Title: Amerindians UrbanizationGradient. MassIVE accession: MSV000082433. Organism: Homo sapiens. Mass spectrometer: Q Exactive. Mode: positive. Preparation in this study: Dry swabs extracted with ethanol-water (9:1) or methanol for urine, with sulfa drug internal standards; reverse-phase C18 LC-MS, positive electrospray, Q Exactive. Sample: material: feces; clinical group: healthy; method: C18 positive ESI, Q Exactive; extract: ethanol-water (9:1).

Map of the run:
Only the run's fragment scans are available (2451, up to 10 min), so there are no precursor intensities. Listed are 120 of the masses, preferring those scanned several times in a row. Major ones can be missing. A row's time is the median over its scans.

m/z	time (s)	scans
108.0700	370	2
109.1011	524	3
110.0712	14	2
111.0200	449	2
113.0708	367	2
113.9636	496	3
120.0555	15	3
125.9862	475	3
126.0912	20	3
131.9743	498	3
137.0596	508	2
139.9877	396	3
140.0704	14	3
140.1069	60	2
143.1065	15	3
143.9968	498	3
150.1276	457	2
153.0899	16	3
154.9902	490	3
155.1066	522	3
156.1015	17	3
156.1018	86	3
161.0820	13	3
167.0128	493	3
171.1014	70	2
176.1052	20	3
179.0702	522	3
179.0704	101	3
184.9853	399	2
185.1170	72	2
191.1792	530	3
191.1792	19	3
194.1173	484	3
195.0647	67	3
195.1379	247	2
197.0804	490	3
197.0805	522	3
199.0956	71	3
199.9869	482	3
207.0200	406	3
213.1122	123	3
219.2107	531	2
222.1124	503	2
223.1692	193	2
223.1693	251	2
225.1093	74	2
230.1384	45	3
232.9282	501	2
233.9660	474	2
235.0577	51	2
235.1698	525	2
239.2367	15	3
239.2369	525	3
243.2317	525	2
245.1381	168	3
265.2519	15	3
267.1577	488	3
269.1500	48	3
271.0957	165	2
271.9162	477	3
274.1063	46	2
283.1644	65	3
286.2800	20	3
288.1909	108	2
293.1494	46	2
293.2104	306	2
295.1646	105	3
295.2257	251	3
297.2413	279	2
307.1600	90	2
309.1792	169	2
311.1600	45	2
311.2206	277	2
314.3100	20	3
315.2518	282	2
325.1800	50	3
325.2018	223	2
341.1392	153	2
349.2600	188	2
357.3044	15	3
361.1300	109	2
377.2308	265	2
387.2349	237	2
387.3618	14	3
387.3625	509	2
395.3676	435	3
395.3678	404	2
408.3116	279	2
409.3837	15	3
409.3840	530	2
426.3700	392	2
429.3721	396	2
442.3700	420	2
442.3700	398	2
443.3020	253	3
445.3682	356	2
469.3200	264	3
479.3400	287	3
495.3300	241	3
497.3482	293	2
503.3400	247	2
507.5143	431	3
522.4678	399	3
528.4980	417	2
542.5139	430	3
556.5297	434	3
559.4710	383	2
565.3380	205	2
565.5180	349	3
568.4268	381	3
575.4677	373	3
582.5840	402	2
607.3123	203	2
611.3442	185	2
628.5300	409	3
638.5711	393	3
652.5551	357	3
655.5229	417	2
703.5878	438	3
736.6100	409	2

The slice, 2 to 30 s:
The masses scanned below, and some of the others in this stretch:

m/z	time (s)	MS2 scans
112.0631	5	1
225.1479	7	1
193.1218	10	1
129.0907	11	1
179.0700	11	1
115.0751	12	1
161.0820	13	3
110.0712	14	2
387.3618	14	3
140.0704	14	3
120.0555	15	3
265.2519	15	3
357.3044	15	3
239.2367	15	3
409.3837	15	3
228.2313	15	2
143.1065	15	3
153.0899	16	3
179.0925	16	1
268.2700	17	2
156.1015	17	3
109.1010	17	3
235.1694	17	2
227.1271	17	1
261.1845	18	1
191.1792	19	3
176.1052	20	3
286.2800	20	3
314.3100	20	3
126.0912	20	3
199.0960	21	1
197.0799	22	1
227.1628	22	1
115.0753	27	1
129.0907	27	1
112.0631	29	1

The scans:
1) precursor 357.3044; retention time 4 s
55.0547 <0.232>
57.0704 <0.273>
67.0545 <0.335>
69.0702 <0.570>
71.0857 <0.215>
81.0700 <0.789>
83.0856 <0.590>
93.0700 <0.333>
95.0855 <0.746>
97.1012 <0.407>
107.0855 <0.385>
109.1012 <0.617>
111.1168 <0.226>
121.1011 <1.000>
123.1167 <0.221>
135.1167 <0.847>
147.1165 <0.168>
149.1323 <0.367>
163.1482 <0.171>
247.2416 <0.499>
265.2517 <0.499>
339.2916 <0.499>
Low-mass fragments fit 149.1323 C11H17+, 147.1165 C11H15+, 123.1167 C9H15+, 111.1168 C8H15+, 109.1012 C8H13+, 107.0855 C8H11+, 97.1012 C7H13+, 95.0855 C7H11+, 93.0700 C7H9+, 83.0856 C6H11+, 81.0700 C6H9+, 71.0857 C5H11+, 69.0702 C5H9+, 67.0545 C5H7+, 57.0704 C4H9+, 55.0547 C4H7+.

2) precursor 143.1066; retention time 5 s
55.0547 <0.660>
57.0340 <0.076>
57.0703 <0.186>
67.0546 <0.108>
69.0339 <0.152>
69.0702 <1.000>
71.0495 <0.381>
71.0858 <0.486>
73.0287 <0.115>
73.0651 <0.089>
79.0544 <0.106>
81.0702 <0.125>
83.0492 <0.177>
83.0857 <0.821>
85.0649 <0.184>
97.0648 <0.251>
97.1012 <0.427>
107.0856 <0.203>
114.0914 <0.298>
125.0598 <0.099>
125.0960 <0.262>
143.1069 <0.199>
Likely formula C8H14O2 ([M+H]+, ion C8H15O2+).
Ranked candidates for C8H14O2 [M+H]+:
- CCCC1CCCC(=O)O1: 10%
- other: 90%
Peaks:
- 55.0547 = C4H7+ loss of C4H8O2
- 57.0340 = C3H5O+ loss of C5H10O
- 57.0703 = C4H9+ loss of C4H6O2
- 67.0546 = C5H7+ loss of C3H8O2
- 69.0339 = C4H5O+ loss of C4H10O
- 69.0702 = C5H9+ loss of C3H6O2
- 71.0495 = C4H7O+ loss of C4H8O
- 71.0858 = C5H11+ loss of C3H4O2
- 73.0287 = C3H5O2+ loss of C5H10
- 73.0651 = C4H9O+ loss of C4H6O
- 79.0544 = C6H7+
- 81.0702 = C6H9+ loss of C2H6O2
- 83.0492 = C5H7O+ loss of C3H8O
- 83.0857 = C6H11+ loss of C2H4O2
- 85.0649 = C5H9O+ loss of C3H6O
- 97.0648 = C6H9O+ loss of C2H6O
- 97.1012 = C7H13+ loss of CH2O2
- 107.0856 = C8H11+ loss of 2 H2O
- 125.0960 = C8H13O+ loss of H2O
- 143.1069 = precursor

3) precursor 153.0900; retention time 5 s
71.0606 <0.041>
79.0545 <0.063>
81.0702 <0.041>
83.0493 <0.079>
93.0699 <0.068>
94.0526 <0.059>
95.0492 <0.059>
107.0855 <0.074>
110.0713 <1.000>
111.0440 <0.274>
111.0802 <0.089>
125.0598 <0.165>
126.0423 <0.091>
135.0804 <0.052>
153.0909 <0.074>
Likely formula C9H12O2 ([M+H]+, ion C9H13O2+).

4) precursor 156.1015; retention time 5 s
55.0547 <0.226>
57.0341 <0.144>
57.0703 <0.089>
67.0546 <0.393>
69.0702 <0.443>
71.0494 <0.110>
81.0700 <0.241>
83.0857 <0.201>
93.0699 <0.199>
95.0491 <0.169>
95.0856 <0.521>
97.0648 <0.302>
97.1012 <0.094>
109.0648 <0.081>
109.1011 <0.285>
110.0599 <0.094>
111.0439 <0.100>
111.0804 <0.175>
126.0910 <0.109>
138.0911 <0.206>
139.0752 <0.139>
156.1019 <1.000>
Composition C8H14NO2+; not identified further.
Peaks:
- 55.0547 = C4H7+ loss of C4H7NO2
- 57.0341 = C3H5O+ loss of C5H9NO
- 57.0703 = C4H9+ loss of C4H5NO2
- 67.0546 = C5H7+ loss of C3H7NO2
- 69.0702 = C5H9+ loss of C3H5NO2
- 71.0494 = C4H7O+ loss of C4H7NO
- 81.0700 = C6H9+ loss of C2H5NO2
- 83.0857 = C6H11+ loss of C2H3NO2
- 93.0699 = C7H9+ loss of CH5NO2
- 95.0491 = C6H7O+ loss of C2H7NO
- 95.0856 = C7H11+ loss of CH3NO2
- 97.0648 = C6H9O+ loss of C2H5NO
- 97.1012 = C7H13+ loss of CHNO2
- 109.0648 = C7H9O+ loss of CH5NO
- 110.0599 = C6H8NO+ loss of C2H6O
- 111.0439 = C6H7O2+ loss of C2H7N
- 111.0804 = C7H11O+ loss of CH3NO
- 126.0910 = C7H12NO+ loss of CH2O
- 138.0911 = C8H12NO+ loss of H2O
- 139.0752 = C8H11O2+ loss of NH3
- 156.1019 = precursor

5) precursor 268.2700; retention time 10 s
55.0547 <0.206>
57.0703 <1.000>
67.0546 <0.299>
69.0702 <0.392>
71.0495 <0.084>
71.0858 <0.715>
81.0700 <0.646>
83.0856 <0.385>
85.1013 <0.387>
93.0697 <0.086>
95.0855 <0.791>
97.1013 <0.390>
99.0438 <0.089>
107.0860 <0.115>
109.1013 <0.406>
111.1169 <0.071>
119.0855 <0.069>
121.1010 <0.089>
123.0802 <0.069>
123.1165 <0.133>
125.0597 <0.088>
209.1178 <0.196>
Low-mass fragments fit 67.0546 C5H7+, 57.0703 C4H9+, 55.0547 C4H7+.

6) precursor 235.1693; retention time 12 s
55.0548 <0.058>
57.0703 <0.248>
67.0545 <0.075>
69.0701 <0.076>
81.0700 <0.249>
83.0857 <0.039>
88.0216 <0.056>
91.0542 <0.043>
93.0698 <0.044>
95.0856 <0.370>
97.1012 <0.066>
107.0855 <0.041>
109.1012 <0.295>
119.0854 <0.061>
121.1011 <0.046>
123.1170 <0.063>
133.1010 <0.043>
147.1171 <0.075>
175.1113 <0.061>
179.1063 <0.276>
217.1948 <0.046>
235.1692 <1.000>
Likely formula C15H22O2 ([M+H]+, ion C15H23O2+).
Peaks:
- 55.0548 = C4H7+ loss of C11H16O2
- 57.0703 = C4H9+ loss of C11H14O2
- 67.0545 = C5H7+ loss of C10H16O2
- 69.0701 = C5H9+ loss of C10H14O2
- 81.0700 = C6H9+ loss of C9H14O2
- 83.0857 = C6H11+ loss of C9H12O2
- 91.0542 = C7H7+ loss of C8H16O2
- 93.0698 = C7H9+ loss of C8H14O2
- 95.0856 = C7H11+ loss of C8H12O2
- 97.1012 = C7H13+ loss of C8H10O2
- 107.0855 = C8H11+ loss of C7H12O2
- 109.1012 = C8H13+ loss of C7H10O2
- 119.0854 = C9H11+ loss of C6H12O2
- 123.1170 = C9H15+ loss of C6H8O2
- 147.1171 = C11H15+ loss of C4H8O2
- 175.1113 = C12H15O+ loss of C3H8O
- 179.1063 = C11H15O2+ loss of C4H8
- 235.1692 = precursor

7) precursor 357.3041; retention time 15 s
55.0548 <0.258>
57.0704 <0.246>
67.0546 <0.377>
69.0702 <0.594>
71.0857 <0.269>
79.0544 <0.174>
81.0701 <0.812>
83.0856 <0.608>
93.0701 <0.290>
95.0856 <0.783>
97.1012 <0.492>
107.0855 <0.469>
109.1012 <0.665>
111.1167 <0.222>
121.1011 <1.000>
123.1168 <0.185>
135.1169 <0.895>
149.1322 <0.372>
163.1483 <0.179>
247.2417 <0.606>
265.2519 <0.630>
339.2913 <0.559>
Low-mass fragments fit 149.1322 C11H17+, 123.1168 C9H15+, 111.1167 C8H15+, 109.1012 C8H13+, 107.0855 C8H11+, 97.1012 C7H13+, 95.0856 C7H11+, 93.0701 C7H9+, 83.0856 C6H11+, 81.0701 C6H9+, 79.0544 C6H7+, 71.0857 C5H11+, 69.0702 C5H9+, 67.0546 C5H7+, 57.0704 C4H9+, 55.0548 C4H7+.

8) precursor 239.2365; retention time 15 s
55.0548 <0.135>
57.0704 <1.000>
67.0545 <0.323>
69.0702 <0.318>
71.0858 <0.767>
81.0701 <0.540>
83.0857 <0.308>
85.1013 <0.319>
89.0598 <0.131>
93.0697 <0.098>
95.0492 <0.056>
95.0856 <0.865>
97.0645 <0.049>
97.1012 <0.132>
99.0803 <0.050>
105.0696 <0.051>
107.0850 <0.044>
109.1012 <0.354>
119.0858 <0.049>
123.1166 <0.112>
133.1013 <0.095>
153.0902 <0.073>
Composition C16H31O+; not identified further. Likely class: Fatty Acyls.
Peaks:
- 55.0548 = C4H7+ loss of C12H24O
- 57.0704 = C4H9+ loss of C12H22O
- 67.0545 = C5H7+ loss of C11H24O
- 69.0702 = C5H9+ loss of C11H22O
- 71.0858 = C5H11+ loss of C11H20O
- 81.0701 = C6H9+ loss of C10H22O
- 83.0857 = C6H11+ loss of C10H20O
- 85.1013 = C6H13+ loss of C10H18O
- 93.0697 = C7H9+
- 95.0856 = C7H11+ loss of C9H20O
- 97.0645 = C6H9O+ loss of C10H22
- 97.1012 = C7H13+ loss of C9H18O
- 99.0803 = C6H11O+ loss of C10H20
- 107.0850 = C8H11+
- 109.1012 = C8H13+ loss of C8H18O
- 123.1166 = C9H15+ loss of C7H16O

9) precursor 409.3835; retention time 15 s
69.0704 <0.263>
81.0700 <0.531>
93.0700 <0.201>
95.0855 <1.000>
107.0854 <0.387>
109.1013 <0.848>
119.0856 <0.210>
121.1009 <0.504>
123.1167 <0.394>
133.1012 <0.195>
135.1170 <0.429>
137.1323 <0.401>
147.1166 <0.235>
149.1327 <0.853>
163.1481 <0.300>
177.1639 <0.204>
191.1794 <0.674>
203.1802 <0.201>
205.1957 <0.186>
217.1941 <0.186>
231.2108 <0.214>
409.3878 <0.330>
Composition C30H49+; not identified further.
Peaks:
- 69.0704 = C5H9+
- 81.0700 = C6H9+
- 93.0700 = C7H9+
- 95.0855 = C7H11+
- 107.0854 = C8H11+
- 109.1013 = C8H13+
- 119.0856 = C9H11+
- 123.1167 = C9H15+
- 137.1323 = C10H17+
- 147.1166 = C11H15+
- 149.1327 = C11H17+
- 163.1481 = C12H19+
- 177.1639 = C13H21+
- 191.1794 = C14H23+
- 203.1802 = C15H23+
- 205.1957 = C15H25+
- 217.1941 = C16H25+ loss of C14H24
- 231.2108 = C17H27+ loss of C13H22
- 409.3878 = precursor

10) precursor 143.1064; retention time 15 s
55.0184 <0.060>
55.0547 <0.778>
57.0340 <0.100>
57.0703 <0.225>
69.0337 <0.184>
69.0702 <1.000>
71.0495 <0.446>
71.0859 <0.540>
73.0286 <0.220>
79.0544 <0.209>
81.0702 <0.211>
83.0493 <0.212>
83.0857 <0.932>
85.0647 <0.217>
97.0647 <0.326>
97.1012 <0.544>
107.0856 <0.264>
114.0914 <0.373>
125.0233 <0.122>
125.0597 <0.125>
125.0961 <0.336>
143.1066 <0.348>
Likely formula C8H14O2 ([M+H]+, ion C8H15O2+).
Ranked candidates for C8H14O2 [M+H]+:
- CCCC1CCCC(=O)O1: 10%
- other: 90%
Peaks:
- 55.0184 = C3H3O+ loss of C5H12O
- 55.0547 = C4H7+ loss of C4H8O2
- 57.0340 = C3H5O+ loss of C5H10O
- 57.0703 = C4H9+ loss of C4H6O2
- 69.0337 = C4H5O+ loss of C4H10O
- 69.0702 = C5H9+ loss of C3H6O2
- 71.0495 = C4H7O+ loss of C4H8O
- 71.0859 = C5H11+ loss of C3H4O2
- 73.0286 = C3H5O2+ loss of C5H10
- 79.0544 = C6H7+
- 81.0702 = C6H9+ loss of C2H6O2
- 83.0493 = C5H7O+ loss of C3H8O
- 83.0857 = C6H11+ loss of C2H4O2
- 85.0647 = C5H9O+ loss of C3H6O
- 97.0647 = C6H9O+ loss of C2H6O
- 97.1012 = C7H13+ loss of CH2O2
- 107.0856 = C8H11+ loss of 2 H2O
- 125.0961 = C8H13O+ loss of H2O
- 143.1066 = precursor

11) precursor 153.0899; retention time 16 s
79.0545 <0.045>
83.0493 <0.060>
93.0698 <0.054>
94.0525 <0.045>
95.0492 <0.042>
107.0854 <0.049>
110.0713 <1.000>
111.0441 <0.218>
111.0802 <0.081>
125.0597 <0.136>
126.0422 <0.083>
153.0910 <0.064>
Likely formula C9H12O2 ([M+H]+, ion C9H13O2+).

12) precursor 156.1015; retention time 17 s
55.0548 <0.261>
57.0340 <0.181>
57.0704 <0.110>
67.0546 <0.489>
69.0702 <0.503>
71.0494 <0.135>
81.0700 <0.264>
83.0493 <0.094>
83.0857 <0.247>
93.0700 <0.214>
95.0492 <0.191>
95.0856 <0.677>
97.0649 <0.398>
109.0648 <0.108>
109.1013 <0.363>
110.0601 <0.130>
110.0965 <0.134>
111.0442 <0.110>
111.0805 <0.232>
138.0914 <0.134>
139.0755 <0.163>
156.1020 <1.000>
Composition C8H14NO2+; not identified further.
Peaks:
- 55.0548 = C4H7+ loss of C4H7NO2
- 57.0340 = C3H5O+ loss of C5H9NO
- 57.0704 = C4H9+ loss of C4H5NO2
- 67.0546 = C5H7+ loss of C3H7NO2
- 69.0702 = C5H9+ loss of C3H5NO2
- 71.0494 = C4H7O+ loss of C4H7NO
- 81.0700 = C6H9+ loss of C2H5NO2
- 83.0493 = C5H7O+ loss of C3H7NO
- 83.0857 = C6H11+ loss of C2H3NO2
- 93.0700 = C7H9+ loss of CH5NO2
- 95.0492 = C6H7O+ loss of C2H7NO
- 95.0856 = C7H11+ loss of CH3NO2
- 97.0649 = C6H9O+ loss of C2H5NO
- 109.0648 = C7H9O+ loss of CH5NO
- 110.0601 = C6H8NO+ loss of C2H6O
- 110.0965 = C7H12N+ loss of CH2O2
- 111.0442 = C6H7O2+ loss of C2H7N
- 111.0805 = C7H11O+ loss of CH3NO
- 138.0914 = C8H12NO+ loss of H2O
- 139.0755 = C8H11O2+ loss of NH3
- 156.1020 = precursor

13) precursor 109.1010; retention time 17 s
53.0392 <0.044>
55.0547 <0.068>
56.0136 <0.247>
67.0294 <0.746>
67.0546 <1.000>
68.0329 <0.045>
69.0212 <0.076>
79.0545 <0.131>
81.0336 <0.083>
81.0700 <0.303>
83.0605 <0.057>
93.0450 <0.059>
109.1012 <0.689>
Composition C8H13+; not identified further.
Peaks:
- 53.0392 = C4H5+ loss of C4H8
- 55.0547 = C4H7+ loss of C4H6
- 67.0546 = C5H7+ loss of C3H6
- 79.0545 = C6H7+ loss of C2H6
- 81.0700 = C6H9+ loss of C2H4
- 109.1012 = precursor

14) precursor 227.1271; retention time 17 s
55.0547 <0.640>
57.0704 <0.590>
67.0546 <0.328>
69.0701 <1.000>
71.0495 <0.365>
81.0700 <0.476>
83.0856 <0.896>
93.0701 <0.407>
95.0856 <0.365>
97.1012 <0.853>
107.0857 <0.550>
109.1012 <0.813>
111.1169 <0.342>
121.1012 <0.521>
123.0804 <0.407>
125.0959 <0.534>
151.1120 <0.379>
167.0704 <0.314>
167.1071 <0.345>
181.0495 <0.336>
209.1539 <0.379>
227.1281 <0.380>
Composition C12H19O4+; not identified further.
Peaks:
- 55.0547 = C4H7+ loss of C8H12O4
- 57.0704 = C4H9+ loss of C8H10O4
- 67.0546 = C5H7+ loss of C7H12O4
- 69.0701 = C5H9+ loss of C7H10O4
- 71.0495 = C4H7O+ loss of C8H12O3
- 81.0700 = C6H9+ loss of C6H10O4
- 83.0856 = C6H11+ loss of C6H8O4
- 93.0701 = C7H9+ loss of C5H10O4
- 95.0856 = C7H11+ loss of C5H8O4
- 97.1012 = C7H13+ loss of C5H6O4
- 107.0857 = C8H11+ loss of C4H8O4
- 109.1012 = C8H13+ loss of C4H6O4
- 111.1169 = C8H15+ loss of C4H4O4
- 123.0804 = C8H11O+ loss of C4H8O3
- 125.0959 = C8H13O+ loss of C4H6O3
- 151.1120 = C10H15O+ loss of C2H4O3
- 167.0704 = C9H11O3+ loss of C3H8O
- 167.1071 = C10H15O2+ loss of C2H4O2
- 227.1281 = precursor

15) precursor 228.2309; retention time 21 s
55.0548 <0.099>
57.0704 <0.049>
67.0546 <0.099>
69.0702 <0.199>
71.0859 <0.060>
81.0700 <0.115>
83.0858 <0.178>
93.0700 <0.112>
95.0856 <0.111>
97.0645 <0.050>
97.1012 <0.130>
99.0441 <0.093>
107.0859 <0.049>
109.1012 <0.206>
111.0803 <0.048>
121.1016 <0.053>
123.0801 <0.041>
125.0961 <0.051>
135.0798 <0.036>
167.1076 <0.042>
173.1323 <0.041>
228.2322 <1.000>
Composition C14H30NO+; not identified further.
Peaks:
- 55.0548 = C4H7+ loss of C10H23NO
- 57.0704 = C4H9+ loss of C10H21NO
- 67.0546 = C5H7+
- 69.0702 = C5H9+ loss of C9H21NO
- 71.0859 = C5H11+ loss of C9H19NO
- 81.0700 = C6H9+
- 83.0858 = C6H11+ loss of C8H19NO
- 93.0700 = C7H9+
- 95.0856 = C7H11+
- 97.0645 = C6H9O+
- 97.1012 = C7H13+ loss of C7H17NO
- 107.0859 = C8H11+
- 109.1012 = C8H13+
- 111.0803 = C7H11O+
- 125.0961 = C8H13O+
- 228.2322 = precursor

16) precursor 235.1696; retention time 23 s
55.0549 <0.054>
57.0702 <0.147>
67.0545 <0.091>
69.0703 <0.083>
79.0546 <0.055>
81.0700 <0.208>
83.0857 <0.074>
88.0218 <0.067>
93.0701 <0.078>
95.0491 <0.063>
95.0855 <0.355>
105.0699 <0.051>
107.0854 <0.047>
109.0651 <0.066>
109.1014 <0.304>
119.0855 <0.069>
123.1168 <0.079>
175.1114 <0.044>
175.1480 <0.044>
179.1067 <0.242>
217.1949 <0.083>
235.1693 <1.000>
Likely formula C15H22O2 ([M+H]+, ion C15H23O2+).
Peaks:
- 55.0549 = C4H7+ loss of C11H16O2
- 57.0702 = C4H9+ loss of C11H14O2
- 67.0545 = C5H7+ loss of C10H16O2
- 69.0703 = C5H9+ loss of C10H14O2
- 79.0546 = C6H7+ loss of C9H16O2
- 81.0700 = C6H9+ loss of C9H14O2
- 83.0857 = C6H11+ loss of C9H12O2
- 93.0701 = C7H9+ loss of C8H14O2
- 95.0491 = C6H7O+ loss of C9H16O
- 95.0855 = C7H11+ loss of C8H12O2
- 105.0699 = C8H9+ loss of C7H14O2
- 107.0854 = C8H11+ loss of C7H12O2
- 109.0651 = C7H9O+ loss of C8H14O
- 109.1014 = C8H13+ loss of C7H10O2
- 119.0855 = C9H11+ loss of C6H12O2
- 123.1168 = C9H15+ loss of C6H8O2
- 175.1114 = C12H15O+ loss of C3H8O
- 175.1480 = C13H19+ loss of C2H4O2
- 179.1067 = C11H15O2+ loss of C4H8
- 235.1693 = precursor

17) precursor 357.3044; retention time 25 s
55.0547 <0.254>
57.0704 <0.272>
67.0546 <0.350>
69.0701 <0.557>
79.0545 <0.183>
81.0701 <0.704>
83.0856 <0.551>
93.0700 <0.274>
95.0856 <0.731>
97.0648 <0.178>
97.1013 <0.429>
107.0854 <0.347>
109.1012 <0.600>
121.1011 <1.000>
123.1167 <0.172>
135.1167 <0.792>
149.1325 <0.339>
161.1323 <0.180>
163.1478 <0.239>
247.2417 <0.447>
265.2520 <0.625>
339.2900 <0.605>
Low-mass fragments fit 149.1325 C11H17+, 123.1167 C9H15+, 109.1012 C8H13+, 107.0854 C8H11+, 97.1013 C7H13+, 95.0856 C7H11+, 93.0700 C7H9+, 83.0856 C6H11+, 81.0701 C6H9+, 79.0545 C6H7+, 69.0701 C5H9+, 67.0546 C5H7+, 57.0704 C4H9+, 55.0547 C4H7+.

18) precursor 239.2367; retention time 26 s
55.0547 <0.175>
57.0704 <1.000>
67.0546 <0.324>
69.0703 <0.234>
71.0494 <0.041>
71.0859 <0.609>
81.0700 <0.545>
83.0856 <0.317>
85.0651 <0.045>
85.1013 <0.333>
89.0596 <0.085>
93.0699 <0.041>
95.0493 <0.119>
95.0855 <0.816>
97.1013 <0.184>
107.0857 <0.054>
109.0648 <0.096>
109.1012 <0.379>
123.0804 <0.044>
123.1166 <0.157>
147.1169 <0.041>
Composition C16H31O+; not identified further. Likely class: Fatty Acyls.
Peaks:
- 55.0547 = C4H7+ loss of C12H24O
- 57.0704 = C4H9+ loss of C12H22O
- 67.0546 = C5H7+ loss of C11H24O
- 69.0703 = C5H9+ loss of C11H22O
- 71.0494 = C4H7O+ loss of C12H24
- 71.0859 = C5H11+ loss of C11H20O
- 81.0700 = C6H9+ loss of C10H22O
- 83.0856 = C6H11+ loss of C10H20O
- 85.0651 = C5H9O+ loss of C11H22
- 85.1013 = C6H13+ loss of C10H18O
- 93.0699 = C7H9+
- 95.0855 = C7H11+ loss of C9H20O
- 97.1013 = C7H13+ loss of C9H18O
- 107.0857 = C8H11+
- 109.1012 = C8H13+ loss of C8H18O
- 123.1166 = C9H15+ loss of C7H16O

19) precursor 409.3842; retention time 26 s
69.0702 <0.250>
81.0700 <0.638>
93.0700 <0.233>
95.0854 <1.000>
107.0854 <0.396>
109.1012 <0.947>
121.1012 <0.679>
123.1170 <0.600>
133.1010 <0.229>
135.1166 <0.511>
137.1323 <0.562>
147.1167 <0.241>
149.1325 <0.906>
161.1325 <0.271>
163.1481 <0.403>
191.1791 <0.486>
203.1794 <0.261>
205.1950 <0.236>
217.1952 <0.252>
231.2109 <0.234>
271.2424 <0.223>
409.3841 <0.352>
Composition C30H49+; not identified further.
Peaks:
- 69.0702 = C5H9+
- 81.0700 = C6H9+
- 93.0700 = C7H9+
- 95.0854 = C7H11+
- 107.0854 = C8H11+
- 109.1012 = C8H13+
- 123.1170 = C9H15+
- 137.1323 = C10H17+
- 147.1167 = C11H15+
- 149.1325 = C11H17+
- 161.1325 = C12H17+
- 163.1481 = C12H19+
- 191.1791 = C14H23+
- 203.1794 = C15H23+
- 205.1950 = C15H25+
- 217.1952 = C16H25+ loss of C14H24
- 231.2109 = C17H27+ loss of C13H22
- 271.2424 = C20H31+ loss of C10H18
- 409.3841 = precursor

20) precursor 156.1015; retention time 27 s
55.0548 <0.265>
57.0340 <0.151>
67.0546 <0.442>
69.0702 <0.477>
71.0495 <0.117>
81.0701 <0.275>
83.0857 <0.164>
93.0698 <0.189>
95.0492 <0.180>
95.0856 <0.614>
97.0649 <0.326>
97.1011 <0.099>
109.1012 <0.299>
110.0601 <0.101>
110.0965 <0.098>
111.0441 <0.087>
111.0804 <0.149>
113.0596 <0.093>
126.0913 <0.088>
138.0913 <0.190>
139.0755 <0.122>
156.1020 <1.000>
Composition C8H14NO2+; not identified further.
Peaks:
- 55.0548 = C4H7+ loss of C4H7NO2
- 57.0340 = C3H5O+ loss of C5H9NO
- 67.0546 = C5H7+ loss of C3H7NO2
- 69.0702 = C5H9+ loss of C3H5NO2
- 71.0495 = C4H7O+ loss of C4H7NO
- 81.0701 = C6H9+ loss of C2H5NO2
- 83.0857 = C6H11+ loss of C2H3NO2
- 93.0698 = C7H9+ loss of CH5NO2
- 95.0492 = C6H7O+ loss of C2H7NO
- 95.0856 = C7H11+ loss of CH3NO2
- 97.0649 = C6H9O+ loss of C2H5NO
- 97.1011 = C7H13+ loss of CHNO2
- 110.0601 = C6H8NO+ loss of C2H6O
- 110.0965 = C7H12N+ loss of CH2O2
- 111.0441 = C6H7O2+ loss of C2H7N
- 111.0804 = C7H11O+ loss of CH3NO
- 113.0596 = C6H9O2+ loss of C2H5N
- 126.0913 = C7H12NO+ loss of CH2O
- 138.0913 = C8H12NO+ loss of H2O
- 139.0755 = C8H11O2+ loss of NH3
- 156.1020 = precursor

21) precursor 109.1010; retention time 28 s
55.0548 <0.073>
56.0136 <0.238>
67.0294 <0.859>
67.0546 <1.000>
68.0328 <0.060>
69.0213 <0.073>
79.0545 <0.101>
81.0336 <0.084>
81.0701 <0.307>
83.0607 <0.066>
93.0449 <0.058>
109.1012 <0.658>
Composition C8H13+; not identified further.
Peaks:
- 55.0548 = C4H7+ loss of C4H6
- 67.0546 = C5H7+ loss of C3H6
- 79.0545 = C6H7+ loss of C2H6
- 81.0701 = C6H9+ loss of C2H4
- 109.1012 = precursor

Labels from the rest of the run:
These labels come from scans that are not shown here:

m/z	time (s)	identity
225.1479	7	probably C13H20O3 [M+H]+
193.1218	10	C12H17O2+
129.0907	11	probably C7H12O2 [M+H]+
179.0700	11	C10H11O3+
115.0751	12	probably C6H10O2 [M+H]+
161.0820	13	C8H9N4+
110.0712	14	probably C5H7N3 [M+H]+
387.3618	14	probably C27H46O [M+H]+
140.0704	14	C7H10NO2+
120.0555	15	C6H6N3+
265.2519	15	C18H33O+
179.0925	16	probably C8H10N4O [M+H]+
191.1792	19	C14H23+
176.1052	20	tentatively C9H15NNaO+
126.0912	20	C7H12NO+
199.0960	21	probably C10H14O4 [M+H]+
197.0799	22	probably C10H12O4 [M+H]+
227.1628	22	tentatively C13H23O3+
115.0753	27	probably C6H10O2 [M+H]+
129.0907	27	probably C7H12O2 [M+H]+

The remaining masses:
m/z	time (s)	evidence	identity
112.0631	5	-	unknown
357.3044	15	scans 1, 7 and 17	unknown
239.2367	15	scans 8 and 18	C16H31O+
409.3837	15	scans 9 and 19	C30H49+
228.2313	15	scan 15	C14H30NO+
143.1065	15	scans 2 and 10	probably C8H14O2 [M+H]+
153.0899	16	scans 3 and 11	probably C9H12O2 [M+H]+
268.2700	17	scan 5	unknown
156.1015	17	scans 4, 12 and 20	C8H14NO2+
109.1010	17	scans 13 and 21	C8H13+
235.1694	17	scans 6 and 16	probably C15H22O2 [M+H]+
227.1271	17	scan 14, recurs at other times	C12H19O4+ (perhaps background, or a peak's tail)
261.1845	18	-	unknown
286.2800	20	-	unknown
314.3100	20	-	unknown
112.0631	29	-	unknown